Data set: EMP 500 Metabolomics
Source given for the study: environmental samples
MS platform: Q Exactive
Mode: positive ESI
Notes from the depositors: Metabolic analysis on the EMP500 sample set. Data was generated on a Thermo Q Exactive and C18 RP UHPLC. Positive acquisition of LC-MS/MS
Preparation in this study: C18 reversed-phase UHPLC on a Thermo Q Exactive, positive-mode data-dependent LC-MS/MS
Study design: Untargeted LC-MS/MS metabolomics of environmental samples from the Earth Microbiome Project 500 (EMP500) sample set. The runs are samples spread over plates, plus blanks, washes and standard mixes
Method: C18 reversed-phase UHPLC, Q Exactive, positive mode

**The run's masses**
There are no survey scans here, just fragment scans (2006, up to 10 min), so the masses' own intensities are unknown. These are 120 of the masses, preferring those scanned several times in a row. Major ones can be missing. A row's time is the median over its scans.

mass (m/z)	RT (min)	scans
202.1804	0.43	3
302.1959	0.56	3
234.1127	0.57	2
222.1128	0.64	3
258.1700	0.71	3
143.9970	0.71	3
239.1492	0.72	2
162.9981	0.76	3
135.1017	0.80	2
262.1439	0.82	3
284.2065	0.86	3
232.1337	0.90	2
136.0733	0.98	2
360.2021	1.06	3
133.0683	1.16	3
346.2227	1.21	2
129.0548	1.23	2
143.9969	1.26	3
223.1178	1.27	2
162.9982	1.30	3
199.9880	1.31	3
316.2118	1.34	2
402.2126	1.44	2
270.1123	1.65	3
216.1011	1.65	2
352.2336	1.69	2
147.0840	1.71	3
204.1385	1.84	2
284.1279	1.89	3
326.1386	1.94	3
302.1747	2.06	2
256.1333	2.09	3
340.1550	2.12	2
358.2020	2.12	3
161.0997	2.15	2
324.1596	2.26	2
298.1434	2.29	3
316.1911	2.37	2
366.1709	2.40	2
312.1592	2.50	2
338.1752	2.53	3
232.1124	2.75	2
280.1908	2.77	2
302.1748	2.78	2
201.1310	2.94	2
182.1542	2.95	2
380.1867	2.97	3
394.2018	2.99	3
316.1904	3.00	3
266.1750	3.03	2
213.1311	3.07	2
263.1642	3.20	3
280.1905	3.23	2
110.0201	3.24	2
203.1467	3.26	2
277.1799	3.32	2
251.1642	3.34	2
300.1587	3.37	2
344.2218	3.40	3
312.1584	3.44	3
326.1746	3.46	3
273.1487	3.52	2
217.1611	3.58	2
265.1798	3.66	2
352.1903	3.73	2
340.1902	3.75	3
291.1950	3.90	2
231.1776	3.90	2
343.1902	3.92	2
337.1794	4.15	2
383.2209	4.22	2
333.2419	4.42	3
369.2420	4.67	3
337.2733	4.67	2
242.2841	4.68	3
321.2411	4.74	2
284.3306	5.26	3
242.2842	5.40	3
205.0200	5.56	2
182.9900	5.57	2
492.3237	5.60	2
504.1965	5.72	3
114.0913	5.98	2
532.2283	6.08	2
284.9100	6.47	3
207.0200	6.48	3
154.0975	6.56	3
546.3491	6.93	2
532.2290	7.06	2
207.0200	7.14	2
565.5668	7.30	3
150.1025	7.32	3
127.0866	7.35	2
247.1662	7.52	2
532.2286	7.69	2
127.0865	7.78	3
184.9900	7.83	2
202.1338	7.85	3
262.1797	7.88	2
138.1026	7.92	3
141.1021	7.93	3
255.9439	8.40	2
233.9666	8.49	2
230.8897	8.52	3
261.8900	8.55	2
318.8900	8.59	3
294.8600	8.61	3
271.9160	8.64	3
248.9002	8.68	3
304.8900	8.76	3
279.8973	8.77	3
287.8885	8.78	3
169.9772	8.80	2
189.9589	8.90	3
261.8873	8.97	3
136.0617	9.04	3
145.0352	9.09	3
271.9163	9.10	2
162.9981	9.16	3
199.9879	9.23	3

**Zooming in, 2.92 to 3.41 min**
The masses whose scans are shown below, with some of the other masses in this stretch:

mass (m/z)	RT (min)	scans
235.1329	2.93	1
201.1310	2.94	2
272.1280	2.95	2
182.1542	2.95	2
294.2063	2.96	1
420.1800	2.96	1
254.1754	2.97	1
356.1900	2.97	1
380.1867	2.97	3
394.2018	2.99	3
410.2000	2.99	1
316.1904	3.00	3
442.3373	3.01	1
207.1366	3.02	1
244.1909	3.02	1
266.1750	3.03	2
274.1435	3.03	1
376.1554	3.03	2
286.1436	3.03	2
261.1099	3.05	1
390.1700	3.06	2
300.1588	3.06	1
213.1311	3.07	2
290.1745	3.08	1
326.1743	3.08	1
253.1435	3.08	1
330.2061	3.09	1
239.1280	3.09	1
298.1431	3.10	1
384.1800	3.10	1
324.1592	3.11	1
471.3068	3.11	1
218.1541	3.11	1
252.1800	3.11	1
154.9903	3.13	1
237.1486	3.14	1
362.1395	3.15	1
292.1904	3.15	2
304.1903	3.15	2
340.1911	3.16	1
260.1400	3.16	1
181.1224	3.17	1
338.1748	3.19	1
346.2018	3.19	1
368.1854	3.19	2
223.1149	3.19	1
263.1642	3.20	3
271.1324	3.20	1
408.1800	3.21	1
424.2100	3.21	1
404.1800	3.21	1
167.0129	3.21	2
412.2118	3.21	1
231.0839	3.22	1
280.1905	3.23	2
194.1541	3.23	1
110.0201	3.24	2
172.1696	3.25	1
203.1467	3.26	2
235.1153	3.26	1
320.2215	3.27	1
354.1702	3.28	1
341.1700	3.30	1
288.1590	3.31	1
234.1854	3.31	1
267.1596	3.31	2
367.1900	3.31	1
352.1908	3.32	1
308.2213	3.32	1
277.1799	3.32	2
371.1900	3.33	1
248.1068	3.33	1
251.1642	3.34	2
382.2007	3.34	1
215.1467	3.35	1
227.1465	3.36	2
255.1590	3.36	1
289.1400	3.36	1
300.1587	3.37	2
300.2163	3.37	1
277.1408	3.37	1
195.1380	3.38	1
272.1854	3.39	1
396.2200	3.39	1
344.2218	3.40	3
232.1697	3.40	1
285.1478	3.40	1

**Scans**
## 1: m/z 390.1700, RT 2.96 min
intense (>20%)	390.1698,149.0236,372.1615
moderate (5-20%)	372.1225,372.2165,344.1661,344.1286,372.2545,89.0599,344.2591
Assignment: Neutral losses: CH2O2 to 344.1661, C2H6O to 344.1286. Fragments with one fitting formula: 89.0599 C4H9O2+. Commonly read as 89.0599 (polyethylene glycol unit), though other structures fit.

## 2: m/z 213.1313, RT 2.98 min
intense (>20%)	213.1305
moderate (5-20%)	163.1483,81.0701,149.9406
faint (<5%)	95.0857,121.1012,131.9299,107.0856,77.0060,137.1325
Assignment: Tentative composition C12H21OS+. This scan alone may not settle the call. (p = 0.87).
Assigned peaks:
77.0060 = C2H5OS+
81.0701 = C6H9+
95.0857 = C7H11+
107.0856 = C8H11+
121.1012 = C9H13+ loss of C3H8OS
137.1325 = C10H17+ loss of C2H4OS
163.1483 = C12H19+ loss of H2OS
213.1305 = precursor

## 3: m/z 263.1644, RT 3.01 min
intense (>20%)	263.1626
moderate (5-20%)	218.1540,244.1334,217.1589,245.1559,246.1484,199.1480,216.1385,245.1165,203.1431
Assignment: The ion is C16H23O3+. (p = 0.99).
Assigned peaks:
199.1480 = C15H19+ loss of CH2O2 + H2O
203.1431 = C14H19O+ loss of C2H4O2
217.1589 = C15H21O+ loss of CH2O2
263.1626 = precursor

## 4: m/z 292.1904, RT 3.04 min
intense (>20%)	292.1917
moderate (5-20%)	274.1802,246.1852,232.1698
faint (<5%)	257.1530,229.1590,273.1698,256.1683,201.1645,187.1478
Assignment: The ion is C17H26NO3+. (p = 1.00).
Assigned peaks:
187.1478 = C14H19+
201.1645 = C15H21+ loss of C2H5NO3
229.1590 = C16H21O+ loss of CH5NO2
232.1698 = C15H22NO+ loss of C2H4O2
246.1852 = C16H24NO+ loss of CH2O2
256.1683 = C17H22NO+ loss of 2 H2O
257.1530 = C17H21O2+ loss of H2O + NH3
274.1802 = C17H24NO2+ loss of H2O
292.1917 = precursor

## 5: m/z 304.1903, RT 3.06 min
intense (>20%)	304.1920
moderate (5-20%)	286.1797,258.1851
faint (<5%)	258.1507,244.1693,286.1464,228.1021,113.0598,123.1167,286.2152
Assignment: The ion is C18H26NO3+. (p = 0.99).
Assigned peaks:
113.0598 = C6H9O2+
123.1167 = C9H15+
244.1693 = C16H22NO+ loss of C2H4O2
258.1507 = C16H20NO2+ loss of C2H6O
258.1851 = C17H24NO+ loss of CH2O2
286.1797 = C18H24NO2+ loss of H2O
304.1920 = precursor

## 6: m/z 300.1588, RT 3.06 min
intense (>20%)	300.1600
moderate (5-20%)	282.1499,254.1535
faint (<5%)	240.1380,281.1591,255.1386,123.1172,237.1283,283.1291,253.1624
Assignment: C18H22NO3+; most likely C18H21NO3 as [M+H]+. No structure assigned. (p = 0.85).
Assigned peaks:
123.1172 = C9H15+
237.1283 = C17H17O+ loss of CH5NO2
240.1380 = C16H18NO+ loss of C2H4O2
254.1535 = C17H20NO+ loss of CH2O2
255.1386 = C17H19O2+ loss of CH3NO
282.1499 = C18H20NO2+ loss of H2O
300.1600 = precursor

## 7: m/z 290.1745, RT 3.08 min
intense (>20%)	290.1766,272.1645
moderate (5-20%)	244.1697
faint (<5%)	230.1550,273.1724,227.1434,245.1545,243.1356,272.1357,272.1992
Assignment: Tentative composition C17H24NO3+. (p = 0.81).
Assigned peaks:
227.1434 = C16H19O+ loss of CH5NO2
230.1550 = C15H20NO+ loss of C2H4O2
244.1697 = C16H22NO+ loss of CH2O2
245.1545 = C16H21O2+ loss of CH3NO
272.1645 = C17H22NO2+ loss of H2O
290.1766 = precursor

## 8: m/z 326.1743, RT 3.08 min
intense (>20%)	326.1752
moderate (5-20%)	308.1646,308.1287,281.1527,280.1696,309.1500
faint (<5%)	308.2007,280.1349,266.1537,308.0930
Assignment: The ion is C18H25NNaO3+. Another ion of the same compound would help confirm this.

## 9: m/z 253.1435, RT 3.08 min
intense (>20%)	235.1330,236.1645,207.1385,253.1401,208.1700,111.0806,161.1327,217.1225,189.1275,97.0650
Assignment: C14H21O4+; most likely C14H20O4 as [M+H]+. No structure assigned. (p = 0.92).
Assigned peaks:
97.0650 = C6H9O+
111.0806 = C7H11O+
161.1327 = C12H17+ loss of C2H4O4
189.1275 = C13H17O+ loss of CH2O2 + H2O
207.1385 = C13H19O2+ loss of CH2O2
217.1225 = C14H17O2+ loss of 2 H2O
235.1330 = C14H19O3+ loss of H2O
Chance of each structure for C14H20O4 [M+H]+:
0.10 CC(C)=CCC=C1CCC(C(=O)O)C(C(=O)O)C1
0.90 other

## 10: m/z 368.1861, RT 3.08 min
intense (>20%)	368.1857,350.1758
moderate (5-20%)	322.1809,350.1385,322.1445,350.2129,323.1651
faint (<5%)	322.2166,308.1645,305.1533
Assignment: C22H26NO4+; most likely C22H25NO4 as [M+H]+. No structure assigned. (p = 0.71).
Assigned peaks:
305.1533 = C21H21O2+ loss of CH5NO2
308.1645 = C20H22NO2+ loss of C2H4O2
322.1445 = C20H20NO3+ loss of C2H6O
322.1809 = C21H24NO2+ loss of CH2O2
323.1651 = C21H23O3+ loss of CH3NO
350.1758 = C22H24NO3+ loss of H2O
368.1857 = precursor
Chance of each structure for C22H25NO4 [M+H]+:
0.08 CC1CN2CC3CCC(O)=C4C5=C(C(=O)OCC5)C5=C4C3(C)C2CC1C5=O
0.04 C=CCOc1ccc2c3c1OC1C(=O)CCC4(O)C(C2)N(CC=C)CCC314
0.88 other

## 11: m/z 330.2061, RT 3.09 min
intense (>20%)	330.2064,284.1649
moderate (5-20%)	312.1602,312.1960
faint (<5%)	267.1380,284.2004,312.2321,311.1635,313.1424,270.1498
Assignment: The ion is C20H28NO3+. (p = 0.99).
Assigned peaks:
267.1380 = C18H19O2+
270.1498 = C17H20NO2+ loss of C3H8O
284.1649 = C18H22NO2+ loss of C2H6O
284.2004 = C19H26NO+ loss of CH2O2
312.1960 = C20H26NO2+ loss of H2O
330.2064 = precursor

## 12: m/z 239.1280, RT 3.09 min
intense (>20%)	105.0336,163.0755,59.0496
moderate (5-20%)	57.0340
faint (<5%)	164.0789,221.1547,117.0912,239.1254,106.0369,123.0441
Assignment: C13H19O4+; most likely C13H18O4 as [M+H]+. No structure assigned. (p = 0.98).
Assigned peaks:
57.0340 = C3H5O+
59.0496 = C3H7O+
105.0336 = C7H5O+
163.0755 = C10H11O2+ loss of C3H8O2
239.1254 = precursor
Chance of each structure for C13H18O4 [M+H]+:
0.14 2-[2-(2-methoxyethoxy)ethoxy]-1-phenylethanone, COCCOCCOCC(=O)c1ccccc1
0.09 1-(2-hydroxypropoxy)propan-2-yl benzoate, CC(O)COCC(C)OC(=O)c1ccccc1
0.77 other

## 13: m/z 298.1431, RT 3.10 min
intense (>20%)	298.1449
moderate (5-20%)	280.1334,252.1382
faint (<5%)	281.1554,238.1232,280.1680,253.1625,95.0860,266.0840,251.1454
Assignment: C18H20NO3+; most likely C18H19NO3 as [M+H]+. No structure assigned. (p = 0.82).
Assigned peaks:
95.0860 = C7H11+
238.1232 = C16H16NO+ loss of C2H4O2
252.1382 = C17H18NO+ loss of CH2O2
280.1334 = C18H18NO2+ loss of H2O
298.1449 = precursor

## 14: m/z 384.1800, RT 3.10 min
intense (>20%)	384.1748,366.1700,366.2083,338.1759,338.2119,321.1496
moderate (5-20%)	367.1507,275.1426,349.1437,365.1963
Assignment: Neutral losses: H2O to 366.1700, H2O + NH3 to 349.1437, CH2O2 to 338.1759.

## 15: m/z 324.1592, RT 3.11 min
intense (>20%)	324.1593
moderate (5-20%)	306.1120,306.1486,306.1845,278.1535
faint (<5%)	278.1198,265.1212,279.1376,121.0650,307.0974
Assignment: Tentative composition C20H22NO3+.

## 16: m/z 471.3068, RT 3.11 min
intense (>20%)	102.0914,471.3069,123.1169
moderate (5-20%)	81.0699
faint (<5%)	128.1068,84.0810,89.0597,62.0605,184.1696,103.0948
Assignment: Tentative composition C24H43N2O7+. (p = 0.80).
Assigned peaks:
81.0699 = C6H9+
84.0810 = C5H10N+
102.0914 = C5H12NO+
123.1169 = C9H15+
128.1068 = C7H14NO+
471.3069 = precursor

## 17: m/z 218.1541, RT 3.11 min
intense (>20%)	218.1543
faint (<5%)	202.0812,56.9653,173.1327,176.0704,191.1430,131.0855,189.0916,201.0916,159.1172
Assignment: Tentative composition C14H20NO+. (p = 0.87).
Assigned peaks:
131.0855 = C10H11+ loss of C4H9NO
159.1172 = C12H15+ loss of C2H5NO
173.1327 = C13H17+ loss of CH3NO
191.1430 = C13H19O+ loss of HCN
218.1543 = precursor

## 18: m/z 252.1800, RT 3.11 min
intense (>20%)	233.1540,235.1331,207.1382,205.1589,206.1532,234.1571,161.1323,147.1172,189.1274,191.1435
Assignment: Fragments with one fitting formula: 147.1172 C11H15+.

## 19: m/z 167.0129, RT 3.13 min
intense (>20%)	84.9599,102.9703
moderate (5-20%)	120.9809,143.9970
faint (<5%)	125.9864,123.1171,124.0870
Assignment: Likely calcium adduct ion: CaC5H7N2O2+. (p = 0.89)

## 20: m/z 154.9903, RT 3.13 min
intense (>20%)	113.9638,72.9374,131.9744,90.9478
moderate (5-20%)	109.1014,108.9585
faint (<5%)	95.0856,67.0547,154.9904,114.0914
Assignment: Likely inorganic or metal-containing ion. (p = 0.80)

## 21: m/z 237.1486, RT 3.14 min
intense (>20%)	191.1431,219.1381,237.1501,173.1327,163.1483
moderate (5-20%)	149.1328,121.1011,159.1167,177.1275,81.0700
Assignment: C14H21O3+; most likely C14H20O3 as [M+H]+. No structure assigned. (p = 0.74).
Assigned peaks:
81.0700 = C6H9+
121.1011 = C9H13+
149.1328 = C11H17+ loss of C3H4O3
159.1167 = C12H15+ loss of C2H6O3
163.1483 = C12H19+ loss of C2H2O3
173.1327 = C13H17+ loss of CH2O2 + H2O
177.1275 = C12H17O+ loss of C2H4O2
191.1431 = C13H19O+ loss of CH2O2
219.1381 = C14H19O2+ loss of H2O
237.1501 = precursor

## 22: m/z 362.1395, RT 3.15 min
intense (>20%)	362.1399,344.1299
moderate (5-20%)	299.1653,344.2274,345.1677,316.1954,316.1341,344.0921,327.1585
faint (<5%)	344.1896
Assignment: Tentative composition C22H20NO4+.

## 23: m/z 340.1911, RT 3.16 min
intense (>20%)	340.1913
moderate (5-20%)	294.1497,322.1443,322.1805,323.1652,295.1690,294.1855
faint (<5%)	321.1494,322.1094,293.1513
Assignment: The ion is C21H26NO3+. (p = 1.00).
Assigned peaks:
294.1497 = C19H20NO2+ loss of C2H6O
294.1855 = C20H24NO+ loss of CH2O2
295.1690 = C20H23O2+ loss of CH3NO
322.1805 = C21H24NO2+ loss of H2O
323.1652 = C21H23O3+ loss of NH3
340.1913 = precursor

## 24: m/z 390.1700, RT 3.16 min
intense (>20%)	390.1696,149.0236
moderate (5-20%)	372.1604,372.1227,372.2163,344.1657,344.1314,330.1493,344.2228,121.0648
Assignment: Tentative composition C22H25NNaO4+. Another ion of the same compound would help confirm this.

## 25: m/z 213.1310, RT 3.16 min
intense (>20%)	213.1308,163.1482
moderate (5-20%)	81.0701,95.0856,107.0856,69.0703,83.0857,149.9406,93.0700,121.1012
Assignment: The ion is C12H21OS+. This scan alone may not settle the call. (p = 0.94).
Assigned peaks:
69.0703 = C5H9+
81.0701 = C6H9+
83.0857 = C6H11+
93.0700 = C7H9+
95.0856 = C7H11+
107.0856 = C8H11+
121.1012 = C9H13+ loss of C3H8OS
163.1482 = C12H19+ loss of H2OS
213.1308 = precursor

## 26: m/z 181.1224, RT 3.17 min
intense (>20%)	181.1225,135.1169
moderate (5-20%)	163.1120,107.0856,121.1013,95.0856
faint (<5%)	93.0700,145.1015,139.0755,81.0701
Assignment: Level 2: Dihydroactinidiolide | C11H16O2 | [M+H]+ | CC1(C)CCCC2(C)OC(=O)C=C12.
Assigned peaks:
81.0701 = C6H9+
93.0700 = C7H9+ loss of C4H8O2
95.0856 = C7H11+ loss of C4H6O2
107.0856 = C8H11+ loss of C3H6O2
121.1013 = C9H13+ loss of C2H4O2
135.1169 = C10H15+ loss of CH2O2
139.0755 = C8H11O2+ loss of C3H6
145.1015 = C11H13+ loss of 2 H2O
163.1120 = C11H15O+ loss of H2O
181.1225 = precursor

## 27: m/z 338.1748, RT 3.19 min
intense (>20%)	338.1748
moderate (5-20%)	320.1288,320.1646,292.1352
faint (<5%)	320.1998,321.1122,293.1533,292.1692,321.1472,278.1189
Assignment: The ion is C19H25NNaO3+. Another ion of the same compound would help confirm this.

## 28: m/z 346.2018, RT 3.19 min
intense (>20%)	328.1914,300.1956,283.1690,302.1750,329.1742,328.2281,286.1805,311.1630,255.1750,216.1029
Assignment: The ion is C20H28NO4+. (p = 0.99).
Assigned peaks:
216.1029 = C13H14NO2+
255.1750 = C18H23O+ loss of C2H5NO3
283.1690 = C19H23O2+ loss of CH5NO2
286.1805 = C18H24NO2+ loss of C2H4O2
300.1956 = C19H26NO2+ loss of CH2O2
302.1750 = C18H24NO3+ loss of C2H4O
311.1630 = C20H23O3+ loss of H2O + NH3
328.1914 = C20H26NO3+ loss of H2O
329.1742 = C20H25O4+ loss of NH3

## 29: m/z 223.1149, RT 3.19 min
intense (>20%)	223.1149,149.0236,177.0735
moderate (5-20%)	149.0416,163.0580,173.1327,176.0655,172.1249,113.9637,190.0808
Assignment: C13H19OS+; most likely C13H18OS as [M+H]+. No structure assigned. This scan alone may not settle the call. (p = 0.72).
Assigned peaks:
149.0416 = C9H9S+ loss of C4H10O
163.0580 = C10H11S+ loss of C3H8O
172.1249 = C13H16+•
173.1327 = C13H17+ loss of H2OS
176.0655 = C11H12S+•
177.0735 = C11H13S+ loss of C2H6O
190.0808 = C12H14S+•
223.1149 = precursor

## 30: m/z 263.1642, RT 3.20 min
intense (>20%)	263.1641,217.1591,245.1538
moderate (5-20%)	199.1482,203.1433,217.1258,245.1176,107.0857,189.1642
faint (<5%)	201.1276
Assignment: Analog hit: parthenolide | C=C1C(=O)OC2C1CCC(C)=CCCC1(C)OC21 | [M+H]+ | delta +14.0157 | +CH2. Likely C16H22O3, observed as [M+H]+. Reads as one more CH2 (methylated form or homolog). The formula is firmer than the structure.
Assigned peaks:
107.0857 = C8H11+
189.1642 = C14H21+ loss of C2H2O3
199.1482 = C15H19+ loss of CH2O2 + H2O
203.1433 = C14H19O+ loss of C2H4O2
217.1591 = C15H21O+ loss of CH2O2
245.1538 = C16H21O2+ loss of H2O
263.1641 = precursor

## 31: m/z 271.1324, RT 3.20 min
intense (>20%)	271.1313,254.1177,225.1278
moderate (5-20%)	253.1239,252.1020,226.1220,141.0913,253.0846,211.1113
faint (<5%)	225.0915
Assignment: The ion is C17H19O3+.

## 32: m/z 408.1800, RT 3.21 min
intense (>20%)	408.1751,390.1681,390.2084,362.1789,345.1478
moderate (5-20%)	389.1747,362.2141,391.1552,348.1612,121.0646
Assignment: Neutral losses: NH3 to 391.1552, H2O to 390.1681.

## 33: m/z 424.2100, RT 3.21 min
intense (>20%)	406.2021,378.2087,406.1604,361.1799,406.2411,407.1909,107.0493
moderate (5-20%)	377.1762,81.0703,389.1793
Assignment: Fragments with one fitting formula: 81.0703 C6H9+.

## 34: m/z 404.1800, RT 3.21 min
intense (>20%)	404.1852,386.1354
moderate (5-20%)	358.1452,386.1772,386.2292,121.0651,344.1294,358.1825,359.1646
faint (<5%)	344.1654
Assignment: Not annotated.

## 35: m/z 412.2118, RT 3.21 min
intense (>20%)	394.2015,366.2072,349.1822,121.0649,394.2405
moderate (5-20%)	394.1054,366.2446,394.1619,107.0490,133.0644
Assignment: The ion is C24H30NO5+. (p = 0.96).
Assigned peaks:
107.0490 = C7H7O+
121.0649 = C8H9O+
133.0644 = C9H9O+
349.1822 = C23H25O3+ loss of CH5NO2
366.2072 = C23H28NO3+ loss of CH2O2
394.2015 = C24H28NO4+ loss of H2O
Chance of each structure:
0.07 apiosporamide, CC1CCC2C(C=CC(C)C2C(=O)c2c(O)c(C3(O)CCC(O)C4OC43)c[nH]c2=O)C1 as [M+H-H2O]+
0.04 Didymellamide C, CC1CCC2C(C=CC(C)C2C(=O)c2c(O)ncc(C3(O)C=CC(=O)CC3)c2O)C1 as [M+H]+
0.03 Arthpyrone G, CC1CCC2C(C=CC(C)C2C(=O)c2c(=O)[nH]cc3c4c(oc23)C(O)C(O)CC4)C1 as [M+H]+
0.86 other

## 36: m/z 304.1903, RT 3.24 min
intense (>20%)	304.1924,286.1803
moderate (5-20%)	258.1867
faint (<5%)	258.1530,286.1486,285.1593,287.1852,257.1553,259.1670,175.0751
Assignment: The ion is C18H26NO3+. (p = 0.99).
Assigned peaks:
175.0751 = C11H11O2+
257.1553 = C17H21O2+ loss of CH5NO
258.1867 = C17H24NO+ loss of CH2O2
286.1803 = C18H24NO2+ loss of H2O
304.1924 = precursor

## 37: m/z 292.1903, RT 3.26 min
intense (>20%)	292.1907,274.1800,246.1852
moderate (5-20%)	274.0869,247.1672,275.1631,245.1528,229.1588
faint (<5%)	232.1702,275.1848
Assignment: The ion is C17H26NO3+. (p = 1.00).
Assigned peaks:
229.1588 = C16H21O+ loss of CH5NO2
232.1702 = C15H22NO+ loss of C2H4O2
245.1528 = C16H21O2+ loss of CH5NO
246.1852 = C16H24NO+ loss of CH2O2
274.1800 = C17H24NO2+ loss of H2O
275.1631 = C17H23O3+ loss of NH3
292.1907 = precursor

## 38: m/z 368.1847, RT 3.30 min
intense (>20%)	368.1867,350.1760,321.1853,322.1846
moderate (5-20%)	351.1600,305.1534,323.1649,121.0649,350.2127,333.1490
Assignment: Neutral losses: NH3 to 351.1600, H2O to 350.1760, H2O + NH3 to 333.1490, CH3NO to 323.1649.

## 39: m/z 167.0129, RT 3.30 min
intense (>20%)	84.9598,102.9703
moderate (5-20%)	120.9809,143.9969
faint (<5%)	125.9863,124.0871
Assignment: Likely calcium adduct ion: CaC5H7N2O2+. (p = 0.89)

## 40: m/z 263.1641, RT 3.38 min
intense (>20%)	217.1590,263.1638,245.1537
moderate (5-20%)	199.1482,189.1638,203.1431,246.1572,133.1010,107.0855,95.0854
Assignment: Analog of Terrecyclic Acid (C=C1C(=O)CC2C3CCC(C(=O)O)C12CC3(C)C); mass difference +14.0157, +CH2. Ion C16H23O3+, neutral C16H22O3. Suggests one more CH2 (methylated form or homolog). The scaffold is a hypothesis.
Assigned peaks:
95.0854 = C7H11+
107.0855 = C8H11+
133.1010 = C10H13+
189.1638 = C14H21+ loss of C2H2O3
199.1482 = C15H19+ loss of CH2O2 + H2O
203.1431 = C14H19O+ loss of C2H4O2
217.1590 = C15H21O+ loss of CH2O2
245.1537 = C16H21O2+ loss of H2O
263.1638 = precursor

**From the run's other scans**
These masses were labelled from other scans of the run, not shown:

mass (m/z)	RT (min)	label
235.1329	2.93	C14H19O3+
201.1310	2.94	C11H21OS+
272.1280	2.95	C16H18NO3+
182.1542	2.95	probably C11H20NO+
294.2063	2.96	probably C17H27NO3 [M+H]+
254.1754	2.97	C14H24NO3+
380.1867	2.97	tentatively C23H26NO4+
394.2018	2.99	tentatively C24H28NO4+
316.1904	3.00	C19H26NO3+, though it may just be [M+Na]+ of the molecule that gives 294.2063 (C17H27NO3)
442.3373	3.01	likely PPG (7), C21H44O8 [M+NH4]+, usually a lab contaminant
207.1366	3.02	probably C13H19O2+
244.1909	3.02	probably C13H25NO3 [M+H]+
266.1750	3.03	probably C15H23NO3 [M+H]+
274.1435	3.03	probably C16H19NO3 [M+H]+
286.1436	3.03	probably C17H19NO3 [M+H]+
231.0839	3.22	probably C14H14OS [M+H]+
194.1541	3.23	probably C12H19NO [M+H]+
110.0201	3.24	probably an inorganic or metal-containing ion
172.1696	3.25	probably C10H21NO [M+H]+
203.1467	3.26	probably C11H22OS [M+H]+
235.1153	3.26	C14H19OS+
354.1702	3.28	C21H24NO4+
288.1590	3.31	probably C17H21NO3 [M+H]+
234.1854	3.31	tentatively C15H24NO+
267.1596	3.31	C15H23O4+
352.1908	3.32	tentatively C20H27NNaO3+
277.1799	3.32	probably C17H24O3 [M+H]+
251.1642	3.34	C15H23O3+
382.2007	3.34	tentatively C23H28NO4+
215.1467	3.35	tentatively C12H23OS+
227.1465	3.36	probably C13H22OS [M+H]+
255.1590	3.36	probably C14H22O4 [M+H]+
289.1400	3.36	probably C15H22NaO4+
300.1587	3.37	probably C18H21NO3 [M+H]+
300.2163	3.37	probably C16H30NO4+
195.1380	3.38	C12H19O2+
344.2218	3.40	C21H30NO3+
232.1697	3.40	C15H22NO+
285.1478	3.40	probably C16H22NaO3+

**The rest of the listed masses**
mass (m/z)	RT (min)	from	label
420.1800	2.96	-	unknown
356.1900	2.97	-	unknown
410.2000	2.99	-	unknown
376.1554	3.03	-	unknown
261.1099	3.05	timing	probably [M+Na]+ of the molecule that gives 239.1280 (C13H18O4)
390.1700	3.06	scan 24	tentatively C22H25NNaO4+
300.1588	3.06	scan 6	probably C18H21NO3 [M+H]+
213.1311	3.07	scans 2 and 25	tentatively C12H21OS+
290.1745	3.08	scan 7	tentatively C17H24NO3+
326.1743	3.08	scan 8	probably C18H25NNaO3+
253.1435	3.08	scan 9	probably C14H20O4 [M+H]+
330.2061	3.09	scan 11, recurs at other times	C20H28NO3+ (perhaps background, or a peak's tail)
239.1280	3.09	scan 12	probably C13H18O4 [M+H]+
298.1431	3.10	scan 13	probably C18H19NO3 [M+H]+
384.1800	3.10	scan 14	unknown
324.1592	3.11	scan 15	tentatively C20H22NO3+
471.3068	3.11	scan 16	tentatively C24H43N2O7+
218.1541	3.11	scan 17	tentatively C14H20NO+
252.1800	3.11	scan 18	unknown
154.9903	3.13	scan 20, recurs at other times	probably an inorganic or metal-containing ion (perhaps background, or a peak's tail)
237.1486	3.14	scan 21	probably C14H20O3 [M+H]+
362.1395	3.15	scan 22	tentatively C22H20NO4+
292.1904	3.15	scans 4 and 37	C17H26NO3+
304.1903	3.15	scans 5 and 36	C18H26NO3+
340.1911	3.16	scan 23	C21H26NO3+
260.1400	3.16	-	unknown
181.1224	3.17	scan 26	putatively Dihydroactinidiolide, C11H16O2 [M+H]+
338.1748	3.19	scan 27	probably C19H25NNaO3+
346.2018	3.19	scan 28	C20H28NO4+
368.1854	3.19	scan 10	probably C22H25NO4 [M+H]+
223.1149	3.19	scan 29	probably C13H18OS [M+H]+
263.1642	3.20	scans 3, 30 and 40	probably C16H22O3 [M+H]+
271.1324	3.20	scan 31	probably C17H19O3+
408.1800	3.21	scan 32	unknown
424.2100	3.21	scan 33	unknown
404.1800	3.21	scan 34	unknown
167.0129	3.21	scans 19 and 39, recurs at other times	probably a calcium adduct ion (perhaps background, or a peak's tail)
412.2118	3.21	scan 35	C24H30NO5+
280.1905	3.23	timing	probably [M+NH4]+ of the molecule that gives 263.1642 (C16H22O3)
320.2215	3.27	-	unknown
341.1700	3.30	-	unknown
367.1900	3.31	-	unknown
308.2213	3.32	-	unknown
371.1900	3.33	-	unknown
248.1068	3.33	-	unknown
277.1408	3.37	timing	probably [M+Na]+ of the molecule that gives 255.1590 (C14H22O4)
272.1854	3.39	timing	probably [M+NH4]+ of the molecule that gives 255.1590 (C14H22O4)
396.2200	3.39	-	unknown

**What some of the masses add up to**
- At 3.09 min, 2 masses probably come from one molecule, C13H18O4: 239.1280 [M+H]+ and 261.1099 [M+Na]+.
- At 3.20 min, 2 masses probably come from one molecule, C16H22O3: 263.1642 [M+H]+ and 280.1905 [M+NH4]+.
- At 3.36 min, 3 masses probably come from one molecule, C14H22O4: 255.1590 [M+H]+, 277.1408 [M+Na]+ and 272.1854 [M+NH4]+.